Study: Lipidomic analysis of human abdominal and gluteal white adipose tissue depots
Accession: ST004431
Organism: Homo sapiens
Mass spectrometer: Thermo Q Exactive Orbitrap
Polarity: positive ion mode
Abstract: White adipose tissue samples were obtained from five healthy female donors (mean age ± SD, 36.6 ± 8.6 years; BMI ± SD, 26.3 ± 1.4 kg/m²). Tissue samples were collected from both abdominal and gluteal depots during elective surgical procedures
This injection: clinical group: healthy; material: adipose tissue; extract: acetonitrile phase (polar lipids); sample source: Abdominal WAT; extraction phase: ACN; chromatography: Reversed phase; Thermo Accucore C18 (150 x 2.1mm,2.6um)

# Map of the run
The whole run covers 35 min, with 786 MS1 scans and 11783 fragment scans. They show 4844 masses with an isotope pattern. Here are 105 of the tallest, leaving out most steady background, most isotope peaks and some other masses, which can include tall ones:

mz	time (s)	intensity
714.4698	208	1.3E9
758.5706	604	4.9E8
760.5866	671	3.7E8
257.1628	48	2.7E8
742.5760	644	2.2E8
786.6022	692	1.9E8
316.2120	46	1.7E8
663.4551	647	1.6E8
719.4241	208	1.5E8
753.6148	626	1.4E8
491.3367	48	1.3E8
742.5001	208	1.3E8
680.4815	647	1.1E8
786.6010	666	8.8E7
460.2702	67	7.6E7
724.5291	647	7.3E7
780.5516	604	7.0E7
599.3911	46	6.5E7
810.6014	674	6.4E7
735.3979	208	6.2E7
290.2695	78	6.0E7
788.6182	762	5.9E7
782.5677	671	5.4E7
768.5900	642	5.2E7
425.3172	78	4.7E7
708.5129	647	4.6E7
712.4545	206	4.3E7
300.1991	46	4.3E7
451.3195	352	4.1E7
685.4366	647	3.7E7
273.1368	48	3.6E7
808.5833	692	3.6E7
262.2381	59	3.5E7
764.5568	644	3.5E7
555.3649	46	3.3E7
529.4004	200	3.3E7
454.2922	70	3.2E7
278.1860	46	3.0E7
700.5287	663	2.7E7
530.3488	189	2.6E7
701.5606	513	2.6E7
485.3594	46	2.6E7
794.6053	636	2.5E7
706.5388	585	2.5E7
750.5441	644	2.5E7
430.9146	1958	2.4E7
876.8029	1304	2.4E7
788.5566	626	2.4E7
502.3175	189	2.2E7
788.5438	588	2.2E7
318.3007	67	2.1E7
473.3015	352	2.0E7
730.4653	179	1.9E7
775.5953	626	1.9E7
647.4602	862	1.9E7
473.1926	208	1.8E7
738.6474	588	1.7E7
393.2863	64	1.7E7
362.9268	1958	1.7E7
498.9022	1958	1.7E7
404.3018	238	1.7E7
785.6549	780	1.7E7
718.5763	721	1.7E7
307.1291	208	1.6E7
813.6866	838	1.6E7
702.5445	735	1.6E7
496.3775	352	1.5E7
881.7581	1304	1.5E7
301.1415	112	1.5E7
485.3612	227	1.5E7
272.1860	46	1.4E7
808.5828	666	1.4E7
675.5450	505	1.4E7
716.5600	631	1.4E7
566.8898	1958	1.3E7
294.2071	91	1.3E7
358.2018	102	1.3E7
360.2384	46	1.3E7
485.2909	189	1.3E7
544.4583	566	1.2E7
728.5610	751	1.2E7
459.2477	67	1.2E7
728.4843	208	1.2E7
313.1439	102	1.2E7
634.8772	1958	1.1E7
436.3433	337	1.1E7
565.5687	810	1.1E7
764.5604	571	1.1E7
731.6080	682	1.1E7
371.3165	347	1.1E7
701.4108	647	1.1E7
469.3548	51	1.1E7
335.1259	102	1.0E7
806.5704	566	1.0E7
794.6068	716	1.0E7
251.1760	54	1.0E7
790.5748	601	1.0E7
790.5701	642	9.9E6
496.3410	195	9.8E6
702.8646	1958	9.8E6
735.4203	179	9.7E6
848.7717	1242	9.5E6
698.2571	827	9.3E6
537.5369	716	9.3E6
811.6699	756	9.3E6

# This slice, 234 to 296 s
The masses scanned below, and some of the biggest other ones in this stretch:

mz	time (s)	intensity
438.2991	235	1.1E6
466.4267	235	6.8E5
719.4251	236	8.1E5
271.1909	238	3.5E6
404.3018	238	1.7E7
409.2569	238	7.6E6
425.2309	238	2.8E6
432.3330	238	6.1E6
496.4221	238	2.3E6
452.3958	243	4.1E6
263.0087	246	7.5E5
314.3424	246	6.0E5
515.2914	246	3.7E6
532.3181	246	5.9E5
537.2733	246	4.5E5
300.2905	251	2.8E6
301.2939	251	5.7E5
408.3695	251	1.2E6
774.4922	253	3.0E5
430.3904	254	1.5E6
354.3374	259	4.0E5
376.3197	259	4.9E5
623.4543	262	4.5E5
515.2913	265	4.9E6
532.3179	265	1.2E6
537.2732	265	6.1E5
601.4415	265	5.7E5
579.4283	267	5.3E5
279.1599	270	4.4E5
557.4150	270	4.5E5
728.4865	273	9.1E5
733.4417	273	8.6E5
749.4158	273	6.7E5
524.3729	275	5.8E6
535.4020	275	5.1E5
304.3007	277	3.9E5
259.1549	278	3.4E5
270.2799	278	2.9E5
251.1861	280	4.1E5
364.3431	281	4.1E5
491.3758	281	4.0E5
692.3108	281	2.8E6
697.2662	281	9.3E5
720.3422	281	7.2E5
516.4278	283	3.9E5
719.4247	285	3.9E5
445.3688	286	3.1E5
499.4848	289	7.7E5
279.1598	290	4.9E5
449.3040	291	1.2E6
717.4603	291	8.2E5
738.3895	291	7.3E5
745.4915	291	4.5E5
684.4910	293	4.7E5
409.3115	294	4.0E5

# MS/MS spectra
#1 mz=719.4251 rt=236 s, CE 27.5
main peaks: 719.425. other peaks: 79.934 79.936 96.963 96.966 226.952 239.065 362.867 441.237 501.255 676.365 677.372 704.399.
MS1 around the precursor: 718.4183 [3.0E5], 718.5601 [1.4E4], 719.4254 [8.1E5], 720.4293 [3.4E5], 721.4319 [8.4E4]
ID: Ion formula probably C40H60N2NaO8+. Another ion of the same compound would help confirm this.

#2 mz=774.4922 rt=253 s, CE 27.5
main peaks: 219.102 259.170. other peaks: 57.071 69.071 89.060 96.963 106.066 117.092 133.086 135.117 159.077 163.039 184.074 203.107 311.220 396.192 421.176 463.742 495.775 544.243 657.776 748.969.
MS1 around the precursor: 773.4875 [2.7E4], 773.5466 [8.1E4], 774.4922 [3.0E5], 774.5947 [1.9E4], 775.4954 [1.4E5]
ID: By mass alone: 159.077 C6H11N2O3+, 135.117 C10H15+, 133.086 C6H13O3+, 89.060 C4H9O2+. Formula: undetermined. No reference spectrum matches.

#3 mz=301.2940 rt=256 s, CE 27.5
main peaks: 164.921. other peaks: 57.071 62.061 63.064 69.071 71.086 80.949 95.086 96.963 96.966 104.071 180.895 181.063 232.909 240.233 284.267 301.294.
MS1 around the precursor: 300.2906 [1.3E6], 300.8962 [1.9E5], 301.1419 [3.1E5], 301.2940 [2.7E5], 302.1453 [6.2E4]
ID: Composition C18H38NO2+; not identified further. The selected precursor is its M+1 isotope peak. The spectrum may be mixed.

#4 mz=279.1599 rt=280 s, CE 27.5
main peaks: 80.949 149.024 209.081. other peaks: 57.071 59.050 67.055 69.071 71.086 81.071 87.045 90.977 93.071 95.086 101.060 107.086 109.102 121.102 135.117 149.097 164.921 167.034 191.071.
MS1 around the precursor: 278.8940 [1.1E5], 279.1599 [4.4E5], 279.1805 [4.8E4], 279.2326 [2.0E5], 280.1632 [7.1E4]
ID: C16H23O4+; most likely C16H22O4 as [M+H]+. No structure assigned.
Peaks:
57.071 C4H9+
71.086 C5H11+
81.071 C6H9+
87.045 C4H7O2+
101.060 C5H9O2+
149.024 C8H5O3+
167.034 C8H7O4+
191.071 C11H11O3+
209.081 C11H13O4+
Structure candidates for C16H22O4 [M+H]+, most likely first:
2-O-pentan-2-yl 1-O-propyl benzene-1,2-dicarboxylate, CCCOC(=O)c1ccccc1C(=O)OC(C)CCC: 0.06
Dibutyl phthalate, CCCCOC(=O)c1ccccc1C(=O)OCCCC: 0.04
Diisobutyl phthalate, CC(C)COC(=O)c1ccccc1C(=O)OCC(C)C: 0.03
something else: 0.87

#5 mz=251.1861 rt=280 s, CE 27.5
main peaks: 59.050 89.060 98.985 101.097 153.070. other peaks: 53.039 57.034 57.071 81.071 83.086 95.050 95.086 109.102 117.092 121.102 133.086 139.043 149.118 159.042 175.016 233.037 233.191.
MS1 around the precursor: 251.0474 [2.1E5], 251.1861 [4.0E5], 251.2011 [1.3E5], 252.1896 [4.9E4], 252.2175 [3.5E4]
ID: C12H27O5+; most likely C12H26O5 as [M+H]+. No structure assigned.
Peaks:
53.039 C4H5+
57.034 C3H5O+
57.071 C4H9+
59.050 C3H7O+
81.071 C6H9+
83.086 C6H11+
89.060 C4H9O2+
95.050 C6H7O+
95.086 C7H11+
101.097 C6H13O+
109.102 C8H13+
117.092 C6H13O2+
121.102 C9H13+
133.086 C6H13O3+
149.118 C7H17O3+

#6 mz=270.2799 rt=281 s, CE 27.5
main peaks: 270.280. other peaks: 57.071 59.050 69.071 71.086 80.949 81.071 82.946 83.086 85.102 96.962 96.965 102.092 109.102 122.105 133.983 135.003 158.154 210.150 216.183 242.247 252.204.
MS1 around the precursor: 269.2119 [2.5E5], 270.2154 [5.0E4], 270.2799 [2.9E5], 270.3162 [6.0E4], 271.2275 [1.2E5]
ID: Ion formula probably C17H36NO+.
Peaks:
57.071 C4H9+
59.050 C3H7O+
69.071 C5H9+
71.086 C5H11+
81.071 C6H9+
83.086 C6H11+
85.102 C6H13+
102.092 C5H12NO+
109.102 C8H13+
158.154 C9H20NO+
270.280 precursor
Structure candidates for C17H35NO [M+H]+, most likely first:
Capsi-amide, CC(=O)NCCCCCCCCCCCCC(C)C: 0.22
something else: 0.78

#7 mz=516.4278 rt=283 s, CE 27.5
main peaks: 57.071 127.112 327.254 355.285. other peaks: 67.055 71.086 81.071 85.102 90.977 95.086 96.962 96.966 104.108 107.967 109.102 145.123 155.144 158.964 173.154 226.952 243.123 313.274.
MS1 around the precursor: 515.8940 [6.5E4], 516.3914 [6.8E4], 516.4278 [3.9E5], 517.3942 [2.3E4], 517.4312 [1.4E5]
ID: C29H58NO6+; most likely C29H54O6 as [M+NH4]+. No structure assigned. Likely class: Glycerolipids.
Peaks:
57.071 C4H9+
67.055 C5H7+
71.086 C5H11+
81.071 C6H9+
85.102 C6H13+
95.086 C7H11+
109.102 C8H13+
127.112 C8H15O+
145.123 C8H17O2+
155.144 C10H19O+
173.154 C10H21O2+
243.123 C12H19O5+
313.274 C19H37O3+
327.254 C19H35O4+
355.285 C21H39O4+

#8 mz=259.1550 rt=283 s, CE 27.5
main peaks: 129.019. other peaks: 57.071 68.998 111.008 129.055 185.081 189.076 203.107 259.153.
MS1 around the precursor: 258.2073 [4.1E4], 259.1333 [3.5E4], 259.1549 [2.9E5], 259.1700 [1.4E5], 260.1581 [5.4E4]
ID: C13H23O5+; most likely C13H22O5 as [M+H]+. No structure assigned. Likely class: Keto acids and derivatives.
Peaks:
57.071 C4H9+
129.019 C5H5O4+
185.081 C9H13O4+
259.153 precursor
Structure candidates for C13H22O5 [M+H]+, most likely first:
bis(2-methylpropyl) 3-oxopentanedioate, CC(C)COC(=O)CC(=O)CC(=O)OCC(C)C: 0.09
dibutyl 3-oxopentanedioate, CCCCOC(=O)CC(=O)CC(=O)OCCCC: 0.08
dibutyl 2-acetylpropanedioate, CCCCOC(=O)C(C(C)=O)C(=O)OCCCC: 0.06
bis(2-methylpropyl) 2-acetylpropanedioate, CC(=O)C(C(=O)OCC(C)C)C(=O)OCC(C)C: 0.05
something else: 0.72

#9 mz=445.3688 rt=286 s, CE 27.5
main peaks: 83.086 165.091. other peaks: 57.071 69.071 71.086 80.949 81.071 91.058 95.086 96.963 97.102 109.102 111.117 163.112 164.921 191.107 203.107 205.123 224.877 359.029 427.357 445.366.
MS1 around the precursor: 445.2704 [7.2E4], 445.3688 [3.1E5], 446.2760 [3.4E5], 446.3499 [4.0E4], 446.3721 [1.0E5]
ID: Composition C29H49O3+; not identified further.
Peaks:
57.071 C4H9+
69.071 C5H9+
71.086 C5H11+
81.071 C6H9+
83.086 C6H11+
95.086 C7H11+
97.102 C7H13+
109.102 C8H13+
111.117 C8H15+
163.112 C11H15O+
165.091 C10H13O2+
191.107 C12H15O2+
203.107 C13H15O2+
205.123 C13H17O2+
445.366 precursor

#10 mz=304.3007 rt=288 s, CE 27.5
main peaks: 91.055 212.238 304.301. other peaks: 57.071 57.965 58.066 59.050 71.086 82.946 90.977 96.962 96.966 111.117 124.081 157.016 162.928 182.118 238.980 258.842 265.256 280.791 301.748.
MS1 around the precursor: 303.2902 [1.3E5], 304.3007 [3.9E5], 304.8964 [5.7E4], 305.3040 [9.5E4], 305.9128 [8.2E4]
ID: [M]+ of C21H38N: Benzododecinium, CCCCCCCCCCCC[N+](C)(C)Cc1ccccc1, or an isomer much like it.
Peaks:
57.071 C4H9+
58.066 C3H8N+
71.086 C5H11+
91.055 C7H7+
111.117 C8H15+
212.238 C14H30N+
304.301 precursor

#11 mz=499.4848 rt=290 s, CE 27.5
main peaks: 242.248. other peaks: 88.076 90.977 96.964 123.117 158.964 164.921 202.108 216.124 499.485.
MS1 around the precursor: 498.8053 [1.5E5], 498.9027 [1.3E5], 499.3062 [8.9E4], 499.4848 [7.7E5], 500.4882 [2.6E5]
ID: Tentative formulas, best first: C30H63N2O3+ 0.84. If right, neutral C30H62N2O3, [M+H]+. If C30H63N2O3+: assigned product ions: 242.248 C15H32NO+, 88.076 C4H10NO+. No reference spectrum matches.

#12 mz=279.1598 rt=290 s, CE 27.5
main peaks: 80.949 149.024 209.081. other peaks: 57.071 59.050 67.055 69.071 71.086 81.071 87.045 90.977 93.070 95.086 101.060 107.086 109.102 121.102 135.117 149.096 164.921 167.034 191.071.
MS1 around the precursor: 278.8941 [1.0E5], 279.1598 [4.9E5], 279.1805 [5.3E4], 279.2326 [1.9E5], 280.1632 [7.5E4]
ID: C16H23O4+; most likely C16H22O4 as [M+H]+. No structure assigned. Likely class: Benzene and substituted derivatives.
Peaks:
57.071 C4H9+
71.086 C5H11+
101.060 C5H9O2+
149.024 C8H5O3+
167.034 C8H7O4+
191.071 C11H11O3+
209.081 C11H13O4+
Structure candidates for C16H22O4 [M+H]+, most likely first:
2-O-pentan-2-yl 1-O-propyl benzene-1,2-dicarboxylate, CCCOC(=O)c1ccccc1C(=O)OC(C)CCC: 0.06
Dibutyl phthalate, CCCCOC(=O)c1ccccc1C(=O)OCCCC: 0.04
Diisobutyl phthalate, CC(C)COC(=O)c1ccccc1C(=O)OCC(C)C: 0.03
something else: 0.87

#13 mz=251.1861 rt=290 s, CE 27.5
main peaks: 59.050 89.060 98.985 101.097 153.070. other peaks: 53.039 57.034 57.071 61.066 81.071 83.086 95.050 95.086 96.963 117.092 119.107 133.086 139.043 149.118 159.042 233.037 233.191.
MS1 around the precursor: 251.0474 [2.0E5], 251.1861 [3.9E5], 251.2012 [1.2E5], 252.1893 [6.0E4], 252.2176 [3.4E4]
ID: C12H27O5+; most likely C12H26O5 as [M+H]+. No structure assigned.
Peaks:
53.039 C4H5+
57.034 C3H5O+
57.071 C4H9+
59.050 C3H7O+
61.066 C3H9O+
81.071 C6H9+
83.086 C6H11+
89.060 C4H9O2+
95.050 C6H7O+
95.086 C7H11+
101.097 C6H13O+
117.092 C6H13O2+
119.107 C6H15O2+
133.086 C6H13O3+
149.118 C7H17O3+

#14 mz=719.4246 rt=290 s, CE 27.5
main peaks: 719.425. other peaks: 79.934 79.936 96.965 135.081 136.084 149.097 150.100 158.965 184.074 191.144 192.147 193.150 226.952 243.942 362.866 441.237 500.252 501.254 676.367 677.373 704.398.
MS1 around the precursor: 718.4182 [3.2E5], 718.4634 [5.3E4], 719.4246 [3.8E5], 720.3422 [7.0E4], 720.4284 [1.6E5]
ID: Likely Antioxidant 697, CC(C)(C)c1cc(CCC(=O)OCCNC(=O)C(=O)NCCOC(=O)CCc2cc(C(C)(C)C)c(O)c(C(C)(C)C)c2)cc(C(C)(C)C)c1O (C40H60N2O8, [M+Na]+). Likely class: Carboxylic acids and derivatives. Another ion of the same compound would help confirm this.
Peaks:
135.081 C9H11O+
149.097 C10H13O+
191.144 C13H19O+
441.237 C23H34N2NaO5+
719.425 precursor

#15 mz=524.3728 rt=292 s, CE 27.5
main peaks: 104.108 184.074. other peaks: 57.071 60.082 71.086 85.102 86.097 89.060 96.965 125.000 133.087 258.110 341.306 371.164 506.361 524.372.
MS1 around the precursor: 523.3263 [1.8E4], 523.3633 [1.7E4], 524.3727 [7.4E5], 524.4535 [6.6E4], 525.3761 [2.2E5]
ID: [M+H]+ of LPC 18:0, C26H54NO7P (rule-based lipid annotation). The spectrum gives chain length, not branching or attachment site.
Peaks:
86.097 C5H12N+
104.108 C5H14NO+
184.074 C5H15NO4P+
506.361 C26H53NO6P+
524.372 precursor

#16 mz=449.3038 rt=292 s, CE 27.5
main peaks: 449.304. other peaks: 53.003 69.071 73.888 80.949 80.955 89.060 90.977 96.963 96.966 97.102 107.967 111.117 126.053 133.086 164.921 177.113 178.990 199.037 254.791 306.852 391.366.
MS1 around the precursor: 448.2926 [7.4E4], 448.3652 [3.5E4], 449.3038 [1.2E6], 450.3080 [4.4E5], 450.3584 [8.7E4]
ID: By mass alone: 133.086 C6H13O3+, 111.117 C8H15+, 97.102 C7H13+, 89.060 C4H9O2+. Formula: undetermined. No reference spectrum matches.

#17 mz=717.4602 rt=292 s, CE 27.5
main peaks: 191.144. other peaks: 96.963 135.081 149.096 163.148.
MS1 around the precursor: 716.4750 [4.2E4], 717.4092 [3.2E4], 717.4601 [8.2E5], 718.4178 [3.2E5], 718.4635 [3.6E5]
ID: Likely Antioxidant TH-1790, Cc1cc(C(C)(C)C)c(O)c(C)c1Cn1c(=O)n(Cc2c(C)cc(C(C)(C)C)c(O)c2C)c(=O)n(Cc2c(C)cc(C(C)(C)C)c(O)c2C)c1=O (C42H57N3O6, [M+NH4]+).
Peaks:
135.081 C9H11O+
149.096 C10H13O+
163.148 C12H19+
191.144 C13H19O+
Structure candidates for C42H57N3O6 [M+NH4]+, most likely first:
Antioxidant TH-1790, Cc1cc(C(C)(C)C)c(O)c(C)c1Cn1c(=O)n(Cc2c(C)cc(C(C)(C)C)c(O)c2C)c(=O)n(Cc2c(C)cc(C(C)(C)C)c(O)c2C)c1=O: 0.82
something else: 0.18

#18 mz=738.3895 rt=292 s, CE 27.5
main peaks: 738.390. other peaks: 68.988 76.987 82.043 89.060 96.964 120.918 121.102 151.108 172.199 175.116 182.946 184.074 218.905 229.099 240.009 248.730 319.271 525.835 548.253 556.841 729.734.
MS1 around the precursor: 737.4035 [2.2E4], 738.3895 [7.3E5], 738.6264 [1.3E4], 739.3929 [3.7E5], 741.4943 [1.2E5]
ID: Elutes with scan 17, and together they fit one molecule, C42H57N3O6, as [M+NH4]+ there and [M+K]+ here. That would make the ion C42H57KN3O6+.

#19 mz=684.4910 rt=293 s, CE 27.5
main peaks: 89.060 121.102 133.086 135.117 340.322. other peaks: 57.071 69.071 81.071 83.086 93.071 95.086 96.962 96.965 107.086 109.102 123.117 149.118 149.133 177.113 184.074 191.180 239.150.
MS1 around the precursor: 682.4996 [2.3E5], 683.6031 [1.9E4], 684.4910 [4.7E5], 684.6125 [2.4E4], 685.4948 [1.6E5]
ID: Ion formula probably C34H70NO12+.
Peaks:
57.071 C4H9+
69.071 C5H9+
81.071 C6H9+
83.086 C6H11+
89.060 C4H9O2+
93.071 C7H9+
95.086 C7H11+
107.086 C8H11+
109.102 C8H13+
121.102 C9H13+
123.117 C9H15+
133.086 C6H13O3+
135.117 C10H15+
149.118 C7H17O3+
149.133 C11H17+
177.113 C8H17O4+
191.180 C14H23+
239.150 C10H23O6+
340.322 C21H42NO2+

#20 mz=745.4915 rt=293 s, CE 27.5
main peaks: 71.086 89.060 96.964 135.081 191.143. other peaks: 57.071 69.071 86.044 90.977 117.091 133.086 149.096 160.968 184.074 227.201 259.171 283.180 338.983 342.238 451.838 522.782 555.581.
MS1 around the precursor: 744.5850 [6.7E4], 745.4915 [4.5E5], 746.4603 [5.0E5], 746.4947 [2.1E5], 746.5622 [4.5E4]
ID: By mass alone: 149.096 C10H13O+, 135.081 C9H11O+, 133.086 C6H13O3+, 117.091 C6H13O2+, 89.060 C4H9O2+. Often a marker: 89.060 (polyethylene glycol unit); isomers are possible. Formula: undetermined. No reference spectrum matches.

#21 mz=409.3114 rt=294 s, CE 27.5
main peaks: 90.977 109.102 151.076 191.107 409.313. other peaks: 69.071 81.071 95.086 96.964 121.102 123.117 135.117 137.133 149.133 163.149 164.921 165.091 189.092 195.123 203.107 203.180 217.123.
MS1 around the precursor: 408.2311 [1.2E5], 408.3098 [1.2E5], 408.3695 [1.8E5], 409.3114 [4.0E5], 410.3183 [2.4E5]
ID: Ion formula probably C28H41O2+.
Peaks:
69.071 C5H9+
81.071 C6H9+
95.086 C7H11+
109.102 C8H13+
121.102 C9H13+
123.117 C9H15+
135.117 C10H15+
137.133 C10H17+
149.133 C11H17+
151.076 C9H11O2+
163.149 C12H19+
165.091 C10H13O2+
189.092 C12H13O2+
191.107 C12H15O2+
203.107 C13H15O2+
203.180 C15H23+
217.123 C14H17O2+
409.313 precursor

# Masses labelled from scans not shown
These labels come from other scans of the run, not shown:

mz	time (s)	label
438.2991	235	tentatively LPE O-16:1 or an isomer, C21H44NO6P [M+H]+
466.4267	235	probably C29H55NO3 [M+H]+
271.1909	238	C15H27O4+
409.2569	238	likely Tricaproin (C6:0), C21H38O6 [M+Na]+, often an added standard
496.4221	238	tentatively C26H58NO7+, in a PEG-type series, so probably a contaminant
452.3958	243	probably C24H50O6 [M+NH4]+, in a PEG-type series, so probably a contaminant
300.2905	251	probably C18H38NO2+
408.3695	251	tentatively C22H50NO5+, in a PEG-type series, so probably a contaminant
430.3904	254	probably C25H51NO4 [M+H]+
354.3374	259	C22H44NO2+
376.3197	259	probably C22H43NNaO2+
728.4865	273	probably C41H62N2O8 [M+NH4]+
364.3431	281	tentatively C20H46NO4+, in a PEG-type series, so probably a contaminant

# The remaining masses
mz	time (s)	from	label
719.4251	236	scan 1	tentatively C40H60N2NaO8+
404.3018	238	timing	probably [M+NH4]+ of the molecule that gives 409.2569 (likely Tricaproin (C6:0)), often an added standard
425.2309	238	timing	probably [M+K]+ of the molecule that gives 409.2569 (likely Tricaproin (C6:0)), often an added standard
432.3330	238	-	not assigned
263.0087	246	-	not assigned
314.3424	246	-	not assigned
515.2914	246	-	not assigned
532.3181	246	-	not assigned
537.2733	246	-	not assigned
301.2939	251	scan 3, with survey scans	probably an isotope peak of 300.2905
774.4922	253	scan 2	not assigned
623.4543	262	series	likely a PEG-type polymer or detergent, in a series with steps of C2H4O
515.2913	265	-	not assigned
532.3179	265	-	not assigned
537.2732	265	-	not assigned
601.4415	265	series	likely a PEG-type polymer or detergent, in a series with steps of C2H4O
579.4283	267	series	likely a PEG-type polymer or detergent, in a series with steps of C2H4O
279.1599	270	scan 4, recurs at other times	probably C16H22O4 [M+H]+ (perhaps background, or a peak's tail)
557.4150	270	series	likely a PEG-type polymer or detergent, in a series with steps of C2H4O
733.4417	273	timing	probably [M+Na]+ of the molecule that gives 728.4865 (C41H62N2O8)
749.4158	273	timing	probably [M+K]+ of the molecule that gives 728.4865 (C41H62N2O8)
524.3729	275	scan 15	LPC 18:0, C26H54NO7P [M+H]+
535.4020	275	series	likely a PEG-type polymer or detergent, in a series with steps of C2H4O
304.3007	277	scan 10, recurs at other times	Benzododecinium or an isomer, C21H38N [M]+, usually a lab contaminant (perhaps background, or a peak's tail)
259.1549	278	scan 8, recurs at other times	probably C13H22O5 [M+H]+ (perhaps background, or a peak's tail)
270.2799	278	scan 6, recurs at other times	tentatively C17H36NO+ (perhaps background, or a peak's tail)
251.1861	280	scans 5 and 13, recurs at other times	probably C12H26O5 [M+H]+ (perhaps background, or a peak's tail)
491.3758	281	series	likely a PEG-type polymer or detergent, in a series with steps of C2H4O
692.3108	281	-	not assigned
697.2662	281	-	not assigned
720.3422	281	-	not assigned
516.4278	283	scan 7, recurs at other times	probably C29H54O6 [M+NH4]+ (perhaps background, or a peak's tail)
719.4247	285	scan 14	likely Antioxidant 697, C40H60N2O8 [M+Na]+, usually a lab contaminant
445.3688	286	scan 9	C29H49O3+
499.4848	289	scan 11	not assigned
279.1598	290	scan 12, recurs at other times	probably C16H22O4 [M+H]+ (perhaps background, or a peak's tail)
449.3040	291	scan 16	not assigned
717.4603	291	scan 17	likely Antioxidant TH-1790, C42H57N3O6 [M+NH4]+, usually a lab contaminant
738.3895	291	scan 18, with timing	probably [M+K]+ of the molecule that gives 717.4603 (likely Antioxidant TH-1790), usually a lab contaminant
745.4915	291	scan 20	not assigned
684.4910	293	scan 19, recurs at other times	tentatively C34H70NO12+ (perhaps background, or a peak's tail)
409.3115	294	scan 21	tentatively C28H41O2+

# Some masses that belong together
- At 238 s, 3 masses probably come from one molecule, likely Tricaproin (C6:0) (C21H38O6), often an added standard: 409.2569 [M+Na]+, 404.3018 [M+NH4]+ and 425.2309 [M+K]+.
- At 273 s, 3 masses probably come from one molecule, C41H62N2O8: 728.4865 [M+NH4]+, 733.4417 [M+Na]+ and 749.4158 [M+K]+.
- At 291 s, 2 masses probably come from one molecule, likely Antioxidant TH-1790 (C42H57N3O6), usually a lab contaminant: 717.4603 [M+NH4]+ and 738.3895 [M+K]+.